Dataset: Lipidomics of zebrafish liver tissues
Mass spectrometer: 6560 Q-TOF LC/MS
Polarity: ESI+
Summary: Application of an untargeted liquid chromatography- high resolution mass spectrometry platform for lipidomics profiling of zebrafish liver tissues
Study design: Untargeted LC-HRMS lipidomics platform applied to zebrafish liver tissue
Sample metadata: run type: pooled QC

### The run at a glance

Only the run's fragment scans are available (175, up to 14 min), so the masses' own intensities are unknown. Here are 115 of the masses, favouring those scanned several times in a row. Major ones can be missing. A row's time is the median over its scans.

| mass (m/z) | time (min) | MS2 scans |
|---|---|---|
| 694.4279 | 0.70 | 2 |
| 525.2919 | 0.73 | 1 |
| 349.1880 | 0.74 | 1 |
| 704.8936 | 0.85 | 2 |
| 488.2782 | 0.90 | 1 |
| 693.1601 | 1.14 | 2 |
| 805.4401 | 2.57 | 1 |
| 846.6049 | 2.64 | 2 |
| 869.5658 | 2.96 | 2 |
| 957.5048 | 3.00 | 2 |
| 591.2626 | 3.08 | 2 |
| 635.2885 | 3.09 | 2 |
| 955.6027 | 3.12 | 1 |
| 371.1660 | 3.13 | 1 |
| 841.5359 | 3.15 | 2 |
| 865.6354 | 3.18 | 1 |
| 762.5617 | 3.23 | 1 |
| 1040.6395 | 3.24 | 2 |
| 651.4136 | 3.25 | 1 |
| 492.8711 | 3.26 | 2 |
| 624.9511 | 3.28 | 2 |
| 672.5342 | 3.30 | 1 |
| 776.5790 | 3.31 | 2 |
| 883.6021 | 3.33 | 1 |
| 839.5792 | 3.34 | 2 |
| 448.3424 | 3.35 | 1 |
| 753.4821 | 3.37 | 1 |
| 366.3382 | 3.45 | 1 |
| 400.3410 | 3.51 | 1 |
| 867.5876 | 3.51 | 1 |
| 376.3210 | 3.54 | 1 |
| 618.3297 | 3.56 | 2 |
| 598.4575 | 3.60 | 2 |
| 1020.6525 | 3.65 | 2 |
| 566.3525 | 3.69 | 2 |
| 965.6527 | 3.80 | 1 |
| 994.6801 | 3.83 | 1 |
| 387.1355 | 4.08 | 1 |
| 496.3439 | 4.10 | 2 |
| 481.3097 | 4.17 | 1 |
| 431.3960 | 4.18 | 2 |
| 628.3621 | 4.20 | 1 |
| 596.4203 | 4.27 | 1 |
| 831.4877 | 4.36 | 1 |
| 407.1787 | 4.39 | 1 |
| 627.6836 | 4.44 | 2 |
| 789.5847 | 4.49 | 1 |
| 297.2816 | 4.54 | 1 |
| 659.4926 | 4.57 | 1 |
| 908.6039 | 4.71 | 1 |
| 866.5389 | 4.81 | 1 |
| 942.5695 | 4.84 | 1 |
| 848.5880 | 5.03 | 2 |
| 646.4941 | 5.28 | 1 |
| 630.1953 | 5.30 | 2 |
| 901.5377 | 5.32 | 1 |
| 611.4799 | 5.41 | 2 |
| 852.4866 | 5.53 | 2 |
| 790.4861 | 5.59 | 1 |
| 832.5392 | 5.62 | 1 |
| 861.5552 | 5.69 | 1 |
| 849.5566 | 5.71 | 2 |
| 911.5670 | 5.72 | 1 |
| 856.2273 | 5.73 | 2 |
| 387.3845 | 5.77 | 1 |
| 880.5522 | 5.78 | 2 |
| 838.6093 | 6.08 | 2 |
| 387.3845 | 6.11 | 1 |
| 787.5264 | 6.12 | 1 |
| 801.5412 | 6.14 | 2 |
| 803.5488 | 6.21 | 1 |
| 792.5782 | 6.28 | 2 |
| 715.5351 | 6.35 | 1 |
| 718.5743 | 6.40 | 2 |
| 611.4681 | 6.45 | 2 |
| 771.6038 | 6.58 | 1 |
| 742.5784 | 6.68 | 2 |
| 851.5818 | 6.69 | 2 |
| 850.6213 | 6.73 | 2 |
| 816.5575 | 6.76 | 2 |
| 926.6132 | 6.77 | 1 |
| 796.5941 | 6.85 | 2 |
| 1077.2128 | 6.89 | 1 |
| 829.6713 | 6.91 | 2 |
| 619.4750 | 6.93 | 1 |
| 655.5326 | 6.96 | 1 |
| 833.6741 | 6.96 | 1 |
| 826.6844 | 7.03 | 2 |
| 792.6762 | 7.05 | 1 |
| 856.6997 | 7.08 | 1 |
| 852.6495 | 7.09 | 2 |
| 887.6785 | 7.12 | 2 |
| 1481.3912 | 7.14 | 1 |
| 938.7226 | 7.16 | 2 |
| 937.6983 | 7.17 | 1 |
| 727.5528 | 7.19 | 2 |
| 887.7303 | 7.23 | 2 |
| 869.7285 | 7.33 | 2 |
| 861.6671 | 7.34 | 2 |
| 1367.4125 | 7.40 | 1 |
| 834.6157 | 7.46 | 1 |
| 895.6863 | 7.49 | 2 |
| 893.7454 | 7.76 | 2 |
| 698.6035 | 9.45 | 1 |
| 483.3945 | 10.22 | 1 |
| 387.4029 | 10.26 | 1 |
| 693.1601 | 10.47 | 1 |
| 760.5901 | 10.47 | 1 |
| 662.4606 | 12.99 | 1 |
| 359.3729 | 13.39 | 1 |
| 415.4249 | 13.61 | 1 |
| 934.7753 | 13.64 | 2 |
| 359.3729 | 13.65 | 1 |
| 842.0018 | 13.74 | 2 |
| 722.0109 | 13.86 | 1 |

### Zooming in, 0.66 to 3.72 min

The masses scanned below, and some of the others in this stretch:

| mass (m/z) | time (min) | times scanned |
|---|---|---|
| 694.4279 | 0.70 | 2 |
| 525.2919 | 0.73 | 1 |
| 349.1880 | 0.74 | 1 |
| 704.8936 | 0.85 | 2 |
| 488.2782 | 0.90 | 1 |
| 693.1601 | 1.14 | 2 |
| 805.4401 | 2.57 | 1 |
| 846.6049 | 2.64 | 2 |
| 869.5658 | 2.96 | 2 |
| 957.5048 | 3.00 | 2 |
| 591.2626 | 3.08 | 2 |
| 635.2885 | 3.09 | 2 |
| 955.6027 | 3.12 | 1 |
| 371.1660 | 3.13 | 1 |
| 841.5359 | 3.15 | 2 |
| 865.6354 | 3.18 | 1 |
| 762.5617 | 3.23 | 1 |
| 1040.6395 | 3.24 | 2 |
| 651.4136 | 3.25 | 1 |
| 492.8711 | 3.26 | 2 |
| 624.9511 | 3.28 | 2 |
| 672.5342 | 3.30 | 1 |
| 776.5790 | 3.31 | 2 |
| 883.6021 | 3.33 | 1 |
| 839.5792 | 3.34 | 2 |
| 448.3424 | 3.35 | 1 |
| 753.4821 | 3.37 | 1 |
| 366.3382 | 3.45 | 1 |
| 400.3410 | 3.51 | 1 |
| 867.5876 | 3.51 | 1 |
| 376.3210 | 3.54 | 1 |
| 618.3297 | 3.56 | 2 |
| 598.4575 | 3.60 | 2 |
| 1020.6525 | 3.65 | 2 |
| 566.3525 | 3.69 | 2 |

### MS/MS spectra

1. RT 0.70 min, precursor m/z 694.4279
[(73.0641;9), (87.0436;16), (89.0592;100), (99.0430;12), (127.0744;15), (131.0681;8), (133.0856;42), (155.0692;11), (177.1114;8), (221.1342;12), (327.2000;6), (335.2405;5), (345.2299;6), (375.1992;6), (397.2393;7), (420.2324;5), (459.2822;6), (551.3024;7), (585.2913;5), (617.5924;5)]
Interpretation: Tentative composition C30H64NO16+.
Assigned peaks: m/z 73.0641 C4H9O+; m/z 87.0436 C4H7O2+; m/z 89.0592 C4H9O2+; m/z 99.0430 C5H7O2+; m/z 127.0744 C7H11O2+; m/z 133.0856 C6H13O3+; m/z 155.0692 C8H11O3+; m/z 177.1114 C8H17O4+; m/z 327.2000 C14H31O8+; m/z 335.2405 C17H35O6+; m/z 375.1992 C18H31O8+; m/z 459.2822 C20H43O11+
Structure candidates for C30H60O16 [M+NH4]+, most likely first: OCCOCCOCCOCCOCCOCCOCCOC=COCCOCCOCCOCCOCCOCCOCCO (in silico) (12%); not listed (88%)

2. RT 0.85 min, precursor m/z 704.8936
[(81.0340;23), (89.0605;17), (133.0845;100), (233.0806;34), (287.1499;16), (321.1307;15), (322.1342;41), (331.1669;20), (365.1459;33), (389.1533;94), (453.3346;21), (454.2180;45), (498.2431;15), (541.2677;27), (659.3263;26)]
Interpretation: Fragments with one fitting formula: 89.0605 C4H9O2+, 81.0340 C5H5O+. Commonly read as 89.0605 (polyethylene glycol unit), though other structures fit. No confident formula. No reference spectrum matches.

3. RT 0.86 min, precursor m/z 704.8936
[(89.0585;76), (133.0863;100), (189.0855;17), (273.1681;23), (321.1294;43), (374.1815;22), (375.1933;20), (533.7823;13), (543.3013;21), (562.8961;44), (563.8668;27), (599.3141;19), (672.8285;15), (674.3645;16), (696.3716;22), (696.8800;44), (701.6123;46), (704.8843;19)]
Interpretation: Losses from the precursor: C2H8NO4P to 563.8668. Fragments with one fitting formula: 133.0863 C6H13O3+. Commonly read as 133.0863 (polyethylene glycol unit), though other structures fit. No confident formula. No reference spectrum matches.

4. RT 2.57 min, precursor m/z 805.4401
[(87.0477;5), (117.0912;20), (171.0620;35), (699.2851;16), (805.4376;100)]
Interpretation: Tentative composition C41H66NaO14+.
Assigned peaks: m/z 117.0912 C6H13O2+; m/z 171.0620 C6H12NaO4+; m/z 805.4376 precursor

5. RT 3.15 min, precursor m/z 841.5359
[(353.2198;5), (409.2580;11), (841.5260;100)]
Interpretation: Tentative composition C40H82KO15+. Another ion of the same compound would help confirm this.
Assigned peaks: m/z 409.2580 C23H37O6+; m/z 841.5260 precursor

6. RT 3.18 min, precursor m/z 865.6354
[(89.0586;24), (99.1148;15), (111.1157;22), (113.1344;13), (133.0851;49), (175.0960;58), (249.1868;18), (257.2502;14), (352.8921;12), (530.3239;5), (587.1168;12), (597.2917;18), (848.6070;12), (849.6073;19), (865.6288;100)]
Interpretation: Fragments with one fitting formula: 111.1157 C8H15+, 89.0586 C4H9O2+. Commonly read as 89.0586 (polyethylene glycol unit), though other structures fit. No confident formula. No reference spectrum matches.

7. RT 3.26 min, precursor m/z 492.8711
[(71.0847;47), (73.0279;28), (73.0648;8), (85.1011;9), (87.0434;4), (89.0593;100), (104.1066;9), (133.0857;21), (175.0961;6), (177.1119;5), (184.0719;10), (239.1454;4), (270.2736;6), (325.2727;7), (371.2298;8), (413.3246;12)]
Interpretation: Fragments with one fitting formula: 104.1066 C5H14NO+, 89.0593 C4H9O2+, 85.1011 C6H13+, 73.0279 C3H5O2+, 71.0847 C5H11+. Commonly read as 89.0593 (polyethylene glycol unit), though other structures fit. No confident formula. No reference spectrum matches.

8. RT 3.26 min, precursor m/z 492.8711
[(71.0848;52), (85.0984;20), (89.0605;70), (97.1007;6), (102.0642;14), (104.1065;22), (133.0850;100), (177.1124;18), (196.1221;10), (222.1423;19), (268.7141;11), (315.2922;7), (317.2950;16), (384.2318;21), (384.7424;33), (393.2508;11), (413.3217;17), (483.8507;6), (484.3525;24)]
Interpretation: Fragments with one fitting formula: 104.1065 C5H14NO+, 97.1007 C7H13+, 89.0605 C4H9O2+, 71.0848 C5H11+. Commonly read as 104.1065 (choline), 89.0605 (polyethylene glycol unit), though other structures fit. No confident formula. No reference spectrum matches.

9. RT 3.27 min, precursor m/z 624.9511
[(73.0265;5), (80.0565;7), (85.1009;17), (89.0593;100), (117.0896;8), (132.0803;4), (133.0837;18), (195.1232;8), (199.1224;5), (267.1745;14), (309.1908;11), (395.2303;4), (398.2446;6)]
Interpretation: Fragments with one fitting formula: 89.0593 C4H9O2+, 85.1009 C6H13+. Commonly read as 89.0593 (polyethylene glycol unit), though other structures fit. No confident formula. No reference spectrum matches.

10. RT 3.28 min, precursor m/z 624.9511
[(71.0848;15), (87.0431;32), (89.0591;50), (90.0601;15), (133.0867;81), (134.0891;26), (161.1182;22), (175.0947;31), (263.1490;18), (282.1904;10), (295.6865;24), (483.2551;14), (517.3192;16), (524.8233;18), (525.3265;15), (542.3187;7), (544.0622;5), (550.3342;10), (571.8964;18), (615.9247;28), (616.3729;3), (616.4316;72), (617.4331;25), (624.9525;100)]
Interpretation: Fragments with one fitting formula: 133.0867 C6H13O3+, 89.0591 C4H9O2+, 87.0431 C4H7O2+, 71.0848 C5H11+. Commonly read as 133.0867 (polyethylene glycol unit), 89.0591 (polyethylene glycol unit), though other structures fit. No confident formula. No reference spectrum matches.

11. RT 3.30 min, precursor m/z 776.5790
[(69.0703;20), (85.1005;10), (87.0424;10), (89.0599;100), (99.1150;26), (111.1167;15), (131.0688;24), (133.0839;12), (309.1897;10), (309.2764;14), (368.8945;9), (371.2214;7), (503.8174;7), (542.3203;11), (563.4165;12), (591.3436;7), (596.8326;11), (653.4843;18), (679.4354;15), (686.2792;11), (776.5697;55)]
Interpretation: Tentatively CCCCCCCCCCCCOCCOCCOCCOCCOCCOCCOCCOCCOCCOCCOCCOCCOCCO or a related isomer (C38H78O14, [M+NH4]+).

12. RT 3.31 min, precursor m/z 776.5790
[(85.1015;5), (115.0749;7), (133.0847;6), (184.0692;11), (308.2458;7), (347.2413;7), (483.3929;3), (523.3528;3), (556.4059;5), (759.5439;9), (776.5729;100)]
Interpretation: Tentative composition C38H82NO14+. This scan alone may not settle the call.
Assigned peaks: m/z 85.1015 C6H13+; m/z 115.0749 C6H11O2+; m/z 347.2413 C18H35O6+; m/z 556.4059 C27H58NO10+; m/z 759.5439 C38H79O14+ (NH3 lost); m/z 776.5729 precursor

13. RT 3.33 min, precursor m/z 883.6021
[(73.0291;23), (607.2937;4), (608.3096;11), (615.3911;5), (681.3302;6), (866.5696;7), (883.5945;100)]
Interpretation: Losses from the precursor: NH3 to 866.5696. Fragments with one fitting formula: 73.0291 C3H5O2+. No confident formula. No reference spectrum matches.

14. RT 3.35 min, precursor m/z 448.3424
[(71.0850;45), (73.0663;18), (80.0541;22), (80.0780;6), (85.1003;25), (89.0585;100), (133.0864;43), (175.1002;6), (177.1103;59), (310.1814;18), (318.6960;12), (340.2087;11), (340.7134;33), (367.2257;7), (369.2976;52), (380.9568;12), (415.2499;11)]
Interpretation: Fragments with one fitting formula: 133.0864 C6H13O3+, 89.0585 C4H9O2+, 85.1003 C6H13+, 71.0850 C5H11+. Commonly read as 133.0864 (polyethylene glycol unit), 89.0585 (polyethylene glycol unit), though other structures fit. No confident formula. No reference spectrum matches.

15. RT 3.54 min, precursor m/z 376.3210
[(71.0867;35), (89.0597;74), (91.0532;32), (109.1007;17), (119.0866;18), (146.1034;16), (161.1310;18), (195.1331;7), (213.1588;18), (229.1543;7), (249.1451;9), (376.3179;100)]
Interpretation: Fragments with one fitting formula: 109.1007 C8H13+, 89.0597 C4H9O2+. Commonly read as 89.0597 (polyethylene glycol unit), though other structures fit. No confident formula. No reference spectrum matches.

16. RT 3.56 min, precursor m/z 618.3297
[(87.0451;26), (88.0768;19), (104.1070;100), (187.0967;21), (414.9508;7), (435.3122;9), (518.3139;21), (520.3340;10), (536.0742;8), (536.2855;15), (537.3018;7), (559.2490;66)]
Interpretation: Losses from the precursor: C3H9N to 559.2490. Fragments with one fitting formula: 104.1070 C5H14NO+, 87.0451 C4H7O2+. Commonly read as 104.1070 (choline), though other structures fit. No confident formula. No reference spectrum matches.

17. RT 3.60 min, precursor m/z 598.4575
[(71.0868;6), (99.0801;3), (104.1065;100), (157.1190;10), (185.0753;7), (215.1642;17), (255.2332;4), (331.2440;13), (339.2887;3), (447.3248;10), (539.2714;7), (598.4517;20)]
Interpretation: Tentative composition C30H64NO10+. The call may need more than this one scan.
Assigned peaks: m/z 215.1642 C12H23O3+; m/z 598.4517 precursor

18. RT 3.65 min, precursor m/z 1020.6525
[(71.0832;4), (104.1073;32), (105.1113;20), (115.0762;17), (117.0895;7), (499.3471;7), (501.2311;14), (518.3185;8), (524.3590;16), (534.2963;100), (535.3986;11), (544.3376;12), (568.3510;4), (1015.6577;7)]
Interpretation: Fragments with one fitting formula: 115.0762 C6H11O2+, 104.1073 C5H14NO+. Commonly read as 104.1073 (choline), though other structures fit. No confident formula. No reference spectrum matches.

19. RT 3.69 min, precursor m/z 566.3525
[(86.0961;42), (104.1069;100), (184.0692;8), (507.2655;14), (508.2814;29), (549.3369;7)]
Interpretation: Fragments with one fitting formula: 104.1069 C5H14NO+, 86.0961 C5H12N+. Commonly read as 104.1069 (choline), 86.0961 (leucine or isoleucine immonium), though other structures fit. No confident formula. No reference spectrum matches.

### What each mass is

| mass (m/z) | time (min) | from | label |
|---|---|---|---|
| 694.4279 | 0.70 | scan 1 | tentatively C30H64NO16+ |
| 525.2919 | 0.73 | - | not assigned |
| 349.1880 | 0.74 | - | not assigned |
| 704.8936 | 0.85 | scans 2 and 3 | not assigned |
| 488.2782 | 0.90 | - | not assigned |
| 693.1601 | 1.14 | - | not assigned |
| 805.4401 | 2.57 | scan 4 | tentatively C41H66NaO14+ |
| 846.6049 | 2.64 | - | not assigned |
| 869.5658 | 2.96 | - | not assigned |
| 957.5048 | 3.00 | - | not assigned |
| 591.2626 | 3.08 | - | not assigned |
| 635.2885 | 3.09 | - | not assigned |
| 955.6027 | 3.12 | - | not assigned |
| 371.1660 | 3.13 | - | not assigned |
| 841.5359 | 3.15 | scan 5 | tentatively C40H82KO15+ |
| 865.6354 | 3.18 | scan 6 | not assigned |
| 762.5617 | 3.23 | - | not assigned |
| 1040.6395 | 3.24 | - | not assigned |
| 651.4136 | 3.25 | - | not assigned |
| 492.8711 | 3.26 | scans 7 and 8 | not assigned |
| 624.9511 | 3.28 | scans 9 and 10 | not assigned |
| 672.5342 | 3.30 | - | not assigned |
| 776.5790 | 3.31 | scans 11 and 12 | tentatively CCCCCCCCCCCCOCCOCCOCCOCCOCCOCCOCCOCCOCCOCCOCCOCCOCCO or an isomer, C38H78O14 [M+NH4]+, usually a lab contaminant |
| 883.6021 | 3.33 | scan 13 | not assigned |
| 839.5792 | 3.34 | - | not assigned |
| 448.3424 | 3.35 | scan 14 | not assigned |
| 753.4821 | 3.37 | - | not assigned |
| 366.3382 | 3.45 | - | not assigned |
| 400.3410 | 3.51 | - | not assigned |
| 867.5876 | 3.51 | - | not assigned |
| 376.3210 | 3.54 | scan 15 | not assigned |
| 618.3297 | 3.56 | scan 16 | not assigned |
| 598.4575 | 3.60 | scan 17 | tentatively C30H64NO10+ |
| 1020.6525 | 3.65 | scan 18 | not assigned |
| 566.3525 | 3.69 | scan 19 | not assigned |